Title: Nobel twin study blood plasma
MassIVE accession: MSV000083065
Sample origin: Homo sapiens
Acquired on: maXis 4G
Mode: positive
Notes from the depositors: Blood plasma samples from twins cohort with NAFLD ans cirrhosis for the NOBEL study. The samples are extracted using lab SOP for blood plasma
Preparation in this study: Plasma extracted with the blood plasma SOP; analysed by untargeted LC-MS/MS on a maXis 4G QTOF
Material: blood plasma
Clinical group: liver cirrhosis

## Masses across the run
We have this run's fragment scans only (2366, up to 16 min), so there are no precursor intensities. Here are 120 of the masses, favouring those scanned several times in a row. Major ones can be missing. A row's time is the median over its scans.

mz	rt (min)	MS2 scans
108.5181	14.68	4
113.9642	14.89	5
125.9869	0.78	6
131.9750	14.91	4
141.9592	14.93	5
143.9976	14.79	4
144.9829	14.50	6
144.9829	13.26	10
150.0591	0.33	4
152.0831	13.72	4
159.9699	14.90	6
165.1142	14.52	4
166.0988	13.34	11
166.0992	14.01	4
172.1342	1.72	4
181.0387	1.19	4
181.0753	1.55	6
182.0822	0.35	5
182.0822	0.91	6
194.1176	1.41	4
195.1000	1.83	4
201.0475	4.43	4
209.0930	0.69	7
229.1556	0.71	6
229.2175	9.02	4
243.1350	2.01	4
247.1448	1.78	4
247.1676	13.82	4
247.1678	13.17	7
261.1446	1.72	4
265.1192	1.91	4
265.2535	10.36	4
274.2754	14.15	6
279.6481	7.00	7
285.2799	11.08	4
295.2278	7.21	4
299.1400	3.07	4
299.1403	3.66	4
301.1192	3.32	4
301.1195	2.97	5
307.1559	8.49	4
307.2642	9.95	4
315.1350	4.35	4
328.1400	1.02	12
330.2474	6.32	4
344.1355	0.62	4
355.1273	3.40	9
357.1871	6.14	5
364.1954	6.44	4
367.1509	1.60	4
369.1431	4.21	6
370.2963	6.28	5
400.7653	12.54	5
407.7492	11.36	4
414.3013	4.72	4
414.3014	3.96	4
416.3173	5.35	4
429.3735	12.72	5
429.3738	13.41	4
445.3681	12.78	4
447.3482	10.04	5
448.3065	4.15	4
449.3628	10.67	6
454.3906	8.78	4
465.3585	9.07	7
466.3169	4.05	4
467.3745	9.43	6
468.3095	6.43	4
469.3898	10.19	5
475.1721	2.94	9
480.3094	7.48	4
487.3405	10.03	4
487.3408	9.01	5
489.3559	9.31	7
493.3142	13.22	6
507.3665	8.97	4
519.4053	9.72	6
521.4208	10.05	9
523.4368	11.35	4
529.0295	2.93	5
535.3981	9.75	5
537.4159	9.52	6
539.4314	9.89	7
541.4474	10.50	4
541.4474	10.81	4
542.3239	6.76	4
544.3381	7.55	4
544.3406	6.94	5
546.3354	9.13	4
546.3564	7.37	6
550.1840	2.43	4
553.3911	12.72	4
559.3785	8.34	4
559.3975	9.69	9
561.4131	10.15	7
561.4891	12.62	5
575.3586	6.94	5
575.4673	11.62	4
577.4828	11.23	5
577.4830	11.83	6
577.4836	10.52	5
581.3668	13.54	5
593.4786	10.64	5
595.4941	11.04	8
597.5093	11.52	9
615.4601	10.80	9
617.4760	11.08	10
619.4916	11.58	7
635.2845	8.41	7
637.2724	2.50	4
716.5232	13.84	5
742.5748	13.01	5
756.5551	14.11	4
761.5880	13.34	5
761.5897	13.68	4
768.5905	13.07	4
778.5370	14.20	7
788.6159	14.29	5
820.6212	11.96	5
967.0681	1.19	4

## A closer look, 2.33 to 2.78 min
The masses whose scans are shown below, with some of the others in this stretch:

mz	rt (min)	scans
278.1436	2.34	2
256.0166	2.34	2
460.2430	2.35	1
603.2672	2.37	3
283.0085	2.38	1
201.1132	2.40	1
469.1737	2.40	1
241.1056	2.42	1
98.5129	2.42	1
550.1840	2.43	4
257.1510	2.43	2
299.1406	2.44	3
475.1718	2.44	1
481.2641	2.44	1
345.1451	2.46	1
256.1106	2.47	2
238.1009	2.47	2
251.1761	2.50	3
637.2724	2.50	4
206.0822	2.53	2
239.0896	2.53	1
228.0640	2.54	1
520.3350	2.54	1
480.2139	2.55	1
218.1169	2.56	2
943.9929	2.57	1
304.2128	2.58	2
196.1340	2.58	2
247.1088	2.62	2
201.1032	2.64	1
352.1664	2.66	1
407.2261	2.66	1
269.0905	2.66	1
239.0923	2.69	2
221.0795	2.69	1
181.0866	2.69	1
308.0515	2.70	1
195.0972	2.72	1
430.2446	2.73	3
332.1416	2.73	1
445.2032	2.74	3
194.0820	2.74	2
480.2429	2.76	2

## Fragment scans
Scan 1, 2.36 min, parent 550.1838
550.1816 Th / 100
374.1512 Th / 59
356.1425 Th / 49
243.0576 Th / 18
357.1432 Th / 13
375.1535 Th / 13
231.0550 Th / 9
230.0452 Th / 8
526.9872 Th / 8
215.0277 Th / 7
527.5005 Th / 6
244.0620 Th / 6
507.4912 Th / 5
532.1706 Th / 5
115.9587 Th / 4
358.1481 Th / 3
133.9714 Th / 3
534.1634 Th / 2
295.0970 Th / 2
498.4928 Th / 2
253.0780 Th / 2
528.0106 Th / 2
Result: Precursor loses C6H8O6 to 374.1512. Ranked ion formulas (unconfirmed): C28H28N3O9+ 0.25. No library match.

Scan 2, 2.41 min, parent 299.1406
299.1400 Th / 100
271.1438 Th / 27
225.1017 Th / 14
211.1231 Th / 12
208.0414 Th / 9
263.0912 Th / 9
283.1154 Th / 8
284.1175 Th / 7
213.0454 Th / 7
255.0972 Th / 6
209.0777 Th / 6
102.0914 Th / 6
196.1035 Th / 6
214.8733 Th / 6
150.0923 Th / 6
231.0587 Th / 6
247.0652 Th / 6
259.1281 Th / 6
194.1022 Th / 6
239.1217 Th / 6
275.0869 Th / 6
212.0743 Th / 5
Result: Ion formula probably C17H19N2O3+.

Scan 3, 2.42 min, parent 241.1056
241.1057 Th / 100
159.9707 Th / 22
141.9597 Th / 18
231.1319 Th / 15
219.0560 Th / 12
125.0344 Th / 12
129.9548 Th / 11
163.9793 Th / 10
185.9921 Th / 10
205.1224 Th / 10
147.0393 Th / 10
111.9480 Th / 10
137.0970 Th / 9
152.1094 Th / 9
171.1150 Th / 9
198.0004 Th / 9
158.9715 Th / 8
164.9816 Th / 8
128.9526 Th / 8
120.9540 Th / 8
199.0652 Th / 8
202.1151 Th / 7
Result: Ion formula probably C10H18NaO5+. This ion alone may not settle the call. Some main peaks are unassigned, so the spectrum may be mixed.

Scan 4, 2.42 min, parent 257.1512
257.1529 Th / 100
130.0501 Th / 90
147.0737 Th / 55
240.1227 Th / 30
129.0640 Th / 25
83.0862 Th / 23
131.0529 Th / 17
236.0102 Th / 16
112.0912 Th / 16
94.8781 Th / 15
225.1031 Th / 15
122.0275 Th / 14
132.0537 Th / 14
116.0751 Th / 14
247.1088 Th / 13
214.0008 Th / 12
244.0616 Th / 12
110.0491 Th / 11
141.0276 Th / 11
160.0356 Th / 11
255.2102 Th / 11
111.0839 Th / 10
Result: By mass alone: 130.0501 C5H8NO3+, 83.0862 C6H11+. Formula: undetermined. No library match.

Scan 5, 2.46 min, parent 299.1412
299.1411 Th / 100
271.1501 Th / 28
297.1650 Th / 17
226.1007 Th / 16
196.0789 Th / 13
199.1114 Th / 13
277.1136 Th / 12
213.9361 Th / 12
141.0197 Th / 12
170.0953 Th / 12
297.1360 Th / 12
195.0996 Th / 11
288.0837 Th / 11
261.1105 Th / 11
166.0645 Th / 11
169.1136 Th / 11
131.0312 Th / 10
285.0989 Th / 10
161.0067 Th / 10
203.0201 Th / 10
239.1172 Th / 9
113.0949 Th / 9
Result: Ion formula probably C17H19N2O3+. This scan alone may not settle the call.

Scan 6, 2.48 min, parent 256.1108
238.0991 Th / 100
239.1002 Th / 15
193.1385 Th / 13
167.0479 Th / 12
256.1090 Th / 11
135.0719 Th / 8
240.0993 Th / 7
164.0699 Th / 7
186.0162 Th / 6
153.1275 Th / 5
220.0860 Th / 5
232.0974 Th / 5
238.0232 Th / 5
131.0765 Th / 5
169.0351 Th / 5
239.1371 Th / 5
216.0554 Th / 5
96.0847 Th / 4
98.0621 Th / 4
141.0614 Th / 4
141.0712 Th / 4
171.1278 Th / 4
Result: [M+H]+ of C13H18ClNO2; best candidate, uncertain: hydroxybupropion, CC(NC(C)(C)CO)C(=O)c1cccc(Cl)c1.
Structure candidates for C13H18ClNO2 [M+H]+, most likely first: 58% hydroxybupropion, CC(NC(C)(C)CO)C(=O)c1cccc(Cl)c1 | 16% Radafaxine, CC1NC(C)(C)COC1(O)c1cccc(Cl)c1 | 26% none of these
Peak assignments: 256.1090 C13H19ClNO2+ precursor | 238.0991 C13H17ClNO+ (H2O lost) | 153.1275 C10H17O+ (C3H2ClNO lost) | 141.0712 C11H9+

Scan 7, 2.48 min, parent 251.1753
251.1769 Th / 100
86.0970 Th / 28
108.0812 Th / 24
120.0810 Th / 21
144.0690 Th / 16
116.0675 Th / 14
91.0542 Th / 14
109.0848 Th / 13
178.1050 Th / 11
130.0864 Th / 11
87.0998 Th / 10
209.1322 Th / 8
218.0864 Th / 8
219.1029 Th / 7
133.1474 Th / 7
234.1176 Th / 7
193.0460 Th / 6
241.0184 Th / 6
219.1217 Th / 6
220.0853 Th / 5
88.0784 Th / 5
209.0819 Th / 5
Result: Ion formula probably C14H23N2O2+.

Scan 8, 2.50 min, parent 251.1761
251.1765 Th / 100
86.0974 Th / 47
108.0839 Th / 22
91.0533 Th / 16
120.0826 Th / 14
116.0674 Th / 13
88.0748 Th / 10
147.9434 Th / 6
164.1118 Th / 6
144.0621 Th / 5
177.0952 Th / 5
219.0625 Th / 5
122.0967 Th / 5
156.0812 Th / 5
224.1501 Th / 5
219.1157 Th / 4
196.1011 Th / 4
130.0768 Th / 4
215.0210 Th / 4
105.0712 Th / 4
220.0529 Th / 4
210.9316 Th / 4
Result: The ion is C14H23N2O2+.

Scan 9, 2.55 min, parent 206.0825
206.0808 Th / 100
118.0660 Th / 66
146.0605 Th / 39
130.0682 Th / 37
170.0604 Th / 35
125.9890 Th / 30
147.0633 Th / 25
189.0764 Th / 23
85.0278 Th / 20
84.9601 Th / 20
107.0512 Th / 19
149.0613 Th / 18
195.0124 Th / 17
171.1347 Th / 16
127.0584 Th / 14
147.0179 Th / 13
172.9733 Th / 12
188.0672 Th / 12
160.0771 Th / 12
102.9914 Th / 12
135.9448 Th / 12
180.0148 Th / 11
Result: [M+H]+ of C11H11NO3; best candidate, uncertain: Indolelactic acid, O=C(O)C(O)Cc1c[nH]c2ccccc12.

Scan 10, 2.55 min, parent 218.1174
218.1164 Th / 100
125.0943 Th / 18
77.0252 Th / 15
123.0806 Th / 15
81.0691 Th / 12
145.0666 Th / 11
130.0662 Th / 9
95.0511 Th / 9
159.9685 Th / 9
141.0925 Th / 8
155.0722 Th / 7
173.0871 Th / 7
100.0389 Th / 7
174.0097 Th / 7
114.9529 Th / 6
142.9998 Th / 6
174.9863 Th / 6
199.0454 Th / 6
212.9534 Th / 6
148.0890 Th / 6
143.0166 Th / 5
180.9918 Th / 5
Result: By mass alone: 141.0925 C8H13O2+, 130.0662 C9H8N+. Possible markers: 130.0662 (indole methylene). Formula: undetermined. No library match.

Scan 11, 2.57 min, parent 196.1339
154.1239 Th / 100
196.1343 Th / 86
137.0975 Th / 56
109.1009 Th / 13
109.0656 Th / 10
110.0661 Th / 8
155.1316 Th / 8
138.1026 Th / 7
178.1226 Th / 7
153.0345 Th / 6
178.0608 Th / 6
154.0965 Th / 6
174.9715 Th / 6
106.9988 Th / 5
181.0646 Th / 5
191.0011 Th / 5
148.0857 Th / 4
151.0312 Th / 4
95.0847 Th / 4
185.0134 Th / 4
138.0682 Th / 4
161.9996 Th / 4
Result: The ion is C11H18NO2+.
Peak assignments: 196.1343 C11H18NO2+ precursor | 178.1226 C11H16NO+ (H2O lost) | 154.1239 C9H16NO+ (C2H2O lost) | 137.0975 C9H13O+ (C2H5NO lost) | 109.1009 C8H13+ (C3H5NO2 lost) | 109.0656 C7H9O+ (C4H9NO lost)

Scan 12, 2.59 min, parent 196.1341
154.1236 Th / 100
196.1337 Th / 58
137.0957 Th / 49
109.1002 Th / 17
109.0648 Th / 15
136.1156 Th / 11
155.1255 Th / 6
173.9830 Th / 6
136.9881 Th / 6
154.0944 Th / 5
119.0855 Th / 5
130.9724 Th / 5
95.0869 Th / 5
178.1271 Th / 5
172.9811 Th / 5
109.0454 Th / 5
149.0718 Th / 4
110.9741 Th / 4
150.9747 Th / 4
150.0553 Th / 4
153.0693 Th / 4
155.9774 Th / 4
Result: The ion is C11H18NO2+. This scan alone may not settle the call.
Peak assignments: 196.1337 C11H18NO2+ precursor | 154.1236 C9H16NO+ (C2H2O lost) | 119.0855 C9H11+ (C2H7NO2 lost) | 109.0648 C7H9O+ (C4H9NO lost) | 95.0869 C7H11+ (C4H7NO2 lost)

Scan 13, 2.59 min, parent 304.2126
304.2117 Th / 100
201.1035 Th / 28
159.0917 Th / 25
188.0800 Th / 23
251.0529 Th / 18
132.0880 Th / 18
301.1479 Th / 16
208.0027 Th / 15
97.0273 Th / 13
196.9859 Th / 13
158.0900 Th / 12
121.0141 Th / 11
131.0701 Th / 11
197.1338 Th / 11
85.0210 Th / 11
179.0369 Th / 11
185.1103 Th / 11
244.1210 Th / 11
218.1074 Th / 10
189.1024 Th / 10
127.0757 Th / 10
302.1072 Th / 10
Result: The ion is C15H30NO5+. This scan alone may not settle the call. Some main peaks are unassigned, so the spectrum may be mixed.

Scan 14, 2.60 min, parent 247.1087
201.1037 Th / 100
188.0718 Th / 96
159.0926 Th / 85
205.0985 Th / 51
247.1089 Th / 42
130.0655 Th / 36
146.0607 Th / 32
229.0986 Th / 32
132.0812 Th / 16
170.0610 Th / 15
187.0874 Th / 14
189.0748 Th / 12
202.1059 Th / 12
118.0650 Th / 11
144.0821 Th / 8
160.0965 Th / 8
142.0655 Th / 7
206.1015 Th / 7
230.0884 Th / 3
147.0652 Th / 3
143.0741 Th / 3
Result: [M+H]+ of N-Acetyltryptophan (C13H14N2O3); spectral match. CC(=O)NC(Cc1c[nH]c2ccccc12)C(=O)O A positional isomer or stereoisomer could give the same spectrum.
Peak assignments: 247.1089 C13H15N2O3+ precursor | 229.0986 C13H13N2O2+ (H2O lost) | 205.0985 C11H13N2O2+ (C2H2O lost) | 201.1037 C12H13N2O+ (CH2O2 lost) | 188.0718 C11H10NO2+ (C2H5NO lost) | 187.0874 C11H11N2O+ (C2H4O2 lost) | 170.0610 C11H8NO+ (C2H7NO2 lost) | 159.0926 C10H11N2+ tryptophan immonium | 146.0607 C9H8NO+ (C4H7NO2 lost) | 144.0821 C10H10N+ (C3H5NO3 lost) | 142.0655 C10H8N+ (C3H7NO3 lost) | 132.0812 C9H10N+ (C4H5NO3 lost) | 130.0655 C9H8N+ indolylmethyl (quinolinium) | 118.0650 C8H8N+ (C5H7NO3 lost)

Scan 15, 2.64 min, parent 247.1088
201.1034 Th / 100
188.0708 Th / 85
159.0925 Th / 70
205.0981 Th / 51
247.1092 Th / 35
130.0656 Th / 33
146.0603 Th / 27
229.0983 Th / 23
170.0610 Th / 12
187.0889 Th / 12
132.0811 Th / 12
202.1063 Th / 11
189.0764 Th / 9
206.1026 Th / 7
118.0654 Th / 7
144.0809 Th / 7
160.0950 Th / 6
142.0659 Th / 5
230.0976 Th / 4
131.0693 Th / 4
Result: [M+H]+ of N-Acetyltryptophan (C13H14N2O3); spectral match. CC(=O)NC(Cc1c[nH]c2ccccc12)C(=O)O No standard was run, so an isomer is possible.
Peak assignments: 247.1092 C13H15N2O3+ precursor | 229.0983 C13H13N2O2+ (H2O lost) | 205.0981 C11H13N2O2+ (C2H2O lost) | 201.1034 C12H13N2O+ (CH2O2 lost) | 188.0708 C11H10NO2+ (C2H5NO lost) | 170.0610 C11H8NO+ (C2H7NO2 lost) | 159.0925 C10H11N2+ tryptophan immonium | 146.0603 C9H8NO+ (C4H7NO2 lost) | 144.0809 C10H10N+ (C3H5NO3 lost) | 142.0659 C10H8N+ (C3H7NO3 lost) | 132.0811 C9H10N+ (C4H5NO3 lost) | 130.0656 C9H8N+ indolylmethyl (quinolinium) | 118.0654 C8H8N+ (C5H7NO3 lost)

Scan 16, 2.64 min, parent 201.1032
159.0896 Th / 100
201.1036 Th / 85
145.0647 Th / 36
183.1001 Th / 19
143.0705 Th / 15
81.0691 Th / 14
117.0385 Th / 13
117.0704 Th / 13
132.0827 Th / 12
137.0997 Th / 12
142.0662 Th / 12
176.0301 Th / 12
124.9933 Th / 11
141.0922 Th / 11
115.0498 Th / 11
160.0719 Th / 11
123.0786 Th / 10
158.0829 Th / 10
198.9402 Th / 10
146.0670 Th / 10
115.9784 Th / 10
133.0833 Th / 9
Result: Ion formula probably C12H13N2O+. The call may need more than this one scan. Some main peaks are unassigned, so the spectrum may be mixed.

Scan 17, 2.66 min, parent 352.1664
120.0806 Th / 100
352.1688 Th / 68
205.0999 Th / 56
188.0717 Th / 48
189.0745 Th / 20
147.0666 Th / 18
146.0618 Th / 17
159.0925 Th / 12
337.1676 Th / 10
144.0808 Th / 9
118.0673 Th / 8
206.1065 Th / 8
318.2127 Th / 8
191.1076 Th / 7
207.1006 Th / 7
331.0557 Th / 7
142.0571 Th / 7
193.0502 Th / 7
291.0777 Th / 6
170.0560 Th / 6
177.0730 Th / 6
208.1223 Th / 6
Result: Ion C20H22N3O3+, likely [M+H]+ of C20H21N3O3; structure open. Class: Carboxylic acids and derivatives.
Peak assignments: 352.1688 C20H22N3O3+ precursor | 191.1076 C12H15O2+ (C8H7N3O lost) | 188.0717 C11H10NO2+ (C9H12N2O lost) | 170.0560 C6H8N3O3+ (C14H14 lost) | 159.0925 C10H11N2+ (C10H11NO3 lost) | 144.0808 C10H10N+ | 120.0806 C8H10N+

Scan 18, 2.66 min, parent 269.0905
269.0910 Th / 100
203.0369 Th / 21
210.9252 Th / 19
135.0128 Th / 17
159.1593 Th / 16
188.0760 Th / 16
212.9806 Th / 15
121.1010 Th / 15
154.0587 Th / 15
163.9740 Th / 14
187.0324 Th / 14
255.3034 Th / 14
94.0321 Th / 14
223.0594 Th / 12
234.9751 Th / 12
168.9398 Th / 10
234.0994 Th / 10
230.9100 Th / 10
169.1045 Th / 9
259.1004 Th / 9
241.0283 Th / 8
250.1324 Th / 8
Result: Elutes with scan 14, and together they fit one molecule, C13H14N2O3, as [M+H]+ there and [M+Na]+ here. That would make the ion C13H14N2NaO3+.

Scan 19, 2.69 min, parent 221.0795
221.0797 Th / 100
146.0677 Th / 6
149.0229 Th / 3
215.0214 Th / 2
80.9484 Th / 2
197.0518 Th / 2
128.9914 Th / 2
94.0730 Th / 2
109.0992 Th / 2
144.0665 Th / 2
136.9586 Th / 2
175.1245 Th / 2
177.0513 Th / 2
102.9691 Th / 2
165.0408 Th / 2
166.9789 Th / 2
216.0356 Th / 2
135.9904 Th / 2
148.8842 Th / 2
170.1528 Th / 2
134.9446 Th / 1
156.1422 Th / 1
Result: The ion is C10H14NaO4+. This ion alone may not settle the call.

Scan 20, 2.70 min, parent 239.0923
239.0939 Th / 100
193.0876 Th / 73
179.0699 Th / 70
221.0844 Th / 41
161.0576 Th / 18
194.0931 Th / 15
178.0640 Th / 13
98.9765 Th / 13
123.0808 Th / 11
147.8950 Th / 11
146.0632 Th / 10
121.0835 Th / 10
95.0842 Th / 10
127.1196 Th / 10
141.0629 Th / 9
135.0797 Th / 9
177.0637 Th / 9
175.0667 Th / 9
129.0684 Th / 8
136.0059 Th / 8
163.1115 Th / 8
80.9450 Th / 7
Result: The ion is C12H15O5+.

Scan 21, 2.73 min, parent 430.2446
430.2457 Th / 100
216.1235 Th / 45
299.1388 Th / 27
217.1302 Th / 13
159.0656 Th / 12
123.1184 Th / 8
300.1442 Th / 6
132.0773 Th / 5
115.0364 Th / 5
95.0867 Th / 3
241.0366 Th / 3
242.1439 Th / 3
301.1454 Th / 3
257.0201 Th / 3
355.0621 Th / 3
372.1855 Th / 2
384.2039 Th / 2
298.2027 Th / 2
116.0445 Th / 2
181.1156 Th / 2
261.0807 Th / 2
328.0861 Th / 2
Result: [M+H]+ of C21H35NO8; best candidate, uncertain: COC(=O)CCC(=O)OCCN1C(C)(C)CC(OC(=O)CCC(=O)OC)CC1(C)C. This scan alone may not settle the call.
Structure candidates for C21H35NO8 [M+H]+, most likely first: 63% COC(=O)CCC(=O)OCCN1C(C)(C)CC(OC(=O)CCC(=O)OC)CC1(C)C | 37% none of these
Peak assignments: 430.2457 C21H36NO8+ precursor | 384.2039 C19H30NO7+ (C2H6O lost) | 299.1388 C14H21NO6+• | 298.2027 C16H28NO4+ (C5H8O4 lost) | 216.1235 C10H18NO4+ | 159.0656 C7H11O4+ | 123.1184 C9H15+ | 95.0867 C7H11+

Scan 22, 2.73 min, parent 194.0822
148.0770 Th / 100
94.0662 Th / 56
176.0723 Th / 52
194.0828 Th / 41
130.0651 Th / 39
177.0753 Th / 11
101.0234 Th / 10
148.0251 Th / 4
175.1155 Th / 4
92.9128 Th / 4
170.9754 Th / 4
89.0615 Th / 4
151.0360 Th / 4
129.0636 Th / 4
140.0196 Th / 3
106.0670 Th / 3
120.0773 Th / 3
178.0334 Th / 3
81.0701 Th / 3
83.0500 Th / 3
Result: Ion C10H12NO3+, likely [M+H]+ of C10H11NO3; structure open.
Structure candidates for C10H11NO3 [M+H]+, most likely first: 48% 4-(2-aminophenyl)-4-oxobutanoic acid, Nc1ccccc1C(=O)CCC(=O)O | 52% none of these
Peak assignments: 194.0828 C10H12NO3+ precursor | 176.0723 C10H10NO2+ (H2O lost) | 148.0770 C9H10NO+ (CH2O2 lost) | 130.0651 C9H8N+ (CH2O2 + H2O lost) | 101.0234 C4H5O3+ (C6H7N lost) | 94.0662 C6H8N+ (C4H4O3 lost)

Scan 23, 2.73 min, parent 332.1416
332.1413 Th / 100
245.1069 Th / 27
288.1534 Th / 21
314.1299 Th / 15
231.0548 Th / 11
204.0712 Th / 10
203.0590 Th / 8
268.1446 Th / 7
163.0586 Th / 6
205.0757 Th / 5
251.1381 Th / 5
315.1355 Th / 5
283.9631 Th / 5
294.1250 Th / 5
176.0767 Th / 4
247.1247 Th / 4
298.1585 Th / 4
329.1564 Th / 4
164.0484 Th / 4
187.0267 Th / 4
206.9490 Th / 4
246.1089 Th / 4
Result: Ion C17H19FN3O3+, likely [M+H]+ of C17H18FN3O3; structure open.
Peak assignments: 332.1413 C17H19FN3O3+ precursor | 314.1299 C17H17FN3O2+ (H2O lost) | 288.1534 C16H19FN3O+ (CO2 lost) | 268.1446 C16H18N3O+ (CHFO2 lost) | 245.1069 C14H15NO3+• | 205.0757 C14H9N2+ | 204.0712 C11H9FN2O+• | 203.0590 C11H9NO3+• | 164.0484 C4H7FN3O3+ (C13H12 lost)

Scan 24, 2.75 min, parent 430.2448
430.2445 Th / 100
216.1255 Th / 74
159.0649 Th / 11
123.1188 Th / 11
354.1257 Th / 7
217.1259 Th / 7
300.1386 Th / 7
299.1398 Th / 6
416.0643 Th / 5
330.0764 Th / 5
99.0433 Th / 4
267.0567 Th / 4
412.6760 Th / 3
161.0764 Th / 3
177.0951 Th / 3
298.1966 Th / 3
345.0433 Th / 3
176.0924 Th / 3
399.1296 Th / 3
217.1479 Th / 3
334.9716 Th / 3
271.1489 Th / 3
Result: Ion formula probably C21H36NO8+. This scan alone may not settle the call.

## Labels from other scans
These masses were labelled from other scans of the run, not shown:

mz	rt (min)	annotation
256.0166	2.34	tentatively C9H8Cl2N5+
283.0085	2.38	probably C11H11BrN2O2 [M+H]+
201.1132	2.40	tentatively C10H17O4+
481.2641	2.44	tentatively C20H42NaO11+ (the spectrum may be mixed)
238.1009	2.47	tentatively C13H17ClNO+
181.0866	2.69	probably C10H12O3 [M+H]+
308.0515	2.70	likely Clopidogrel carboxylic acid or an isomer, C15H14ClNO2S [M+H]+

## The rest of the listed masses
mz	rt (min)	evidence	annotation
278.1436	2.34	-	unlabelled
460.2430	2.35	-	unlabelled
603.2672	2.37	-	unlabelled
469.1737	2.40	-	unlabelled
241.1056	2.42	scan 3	tentatively C10H18NaO5+ (the spectrum may be mixed)
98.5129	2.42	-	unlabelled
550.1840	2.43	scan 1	unlabelled
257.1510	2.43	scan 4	unlabelled
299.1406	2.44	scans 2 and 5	tentatively C17H19N2O3+
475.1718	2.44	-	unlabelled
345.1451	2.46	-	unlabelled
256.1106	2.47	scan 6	tentatively hydroxybupropion, C13H18ClNO2 [M+H]+
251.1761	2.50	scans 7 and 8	tentatively C14H23N2O2+
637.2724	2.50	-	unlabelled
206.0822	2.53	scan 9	tentatively Indolelactic acid, C11H11NO3 [M+H]+
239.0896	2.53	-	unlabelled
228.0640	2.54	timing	probably [M+Na]+ of the molecule that gives 206.0822 (tentatively Indolelactic acid)
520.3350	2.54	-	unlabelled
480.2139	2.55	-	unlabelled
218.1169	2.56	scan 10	unlabelled
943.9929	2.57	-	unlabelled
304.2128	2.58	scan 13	probably C15H30NO5+ (the spectrum may be mixed)
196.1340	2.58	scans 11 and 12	C11H18NO2+
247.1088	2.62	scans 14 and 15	putatively N-Acetyltryptophan, C13H14N2O3 [M+H]+
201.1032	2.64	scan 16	tentatively C12H13N2O+ (the spectrum may be mixed)
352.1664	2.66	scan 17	probably C20H21N3O3 [M+H]+
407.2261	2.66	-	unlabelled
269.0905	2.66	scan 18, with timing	probably [M+Na]+ of the molecule that gives 247.1088 (putatively N-Acetyltryptophan)
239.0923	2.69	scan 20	probably C12H15O5+
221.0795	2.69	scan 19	probably C10H14NaO4+
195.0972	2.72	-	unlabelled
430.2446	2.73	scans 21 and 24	tentatively COC(=O)CCC(=O)OCCN1C(C)(C)CC(OC(=O)CCC(=O)OC)CC1(C)C, C21H35NO8 [M+H]+, usually a lab contaminant
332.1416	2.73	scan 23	probably C17H18FN3O3 [M+H]+
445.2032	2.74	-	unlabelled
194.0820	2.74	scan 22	probably C10H11NO3 [M+H]+
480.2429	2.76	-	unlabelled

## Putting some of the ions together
- At 2.53 min, 2 masses probably come from one molecule, tentatively Indolelactic acid (C11H11NO3): 206.0822 [M+H]+ and 228.0640 [M+Na]+.
- At 2.62 min, 2 masses probably come from one molecule, putatively N-Acetyltryptophan (C13H14N2O3): 247.1088 [M+H]+ and 269.0905 [M+Na]+.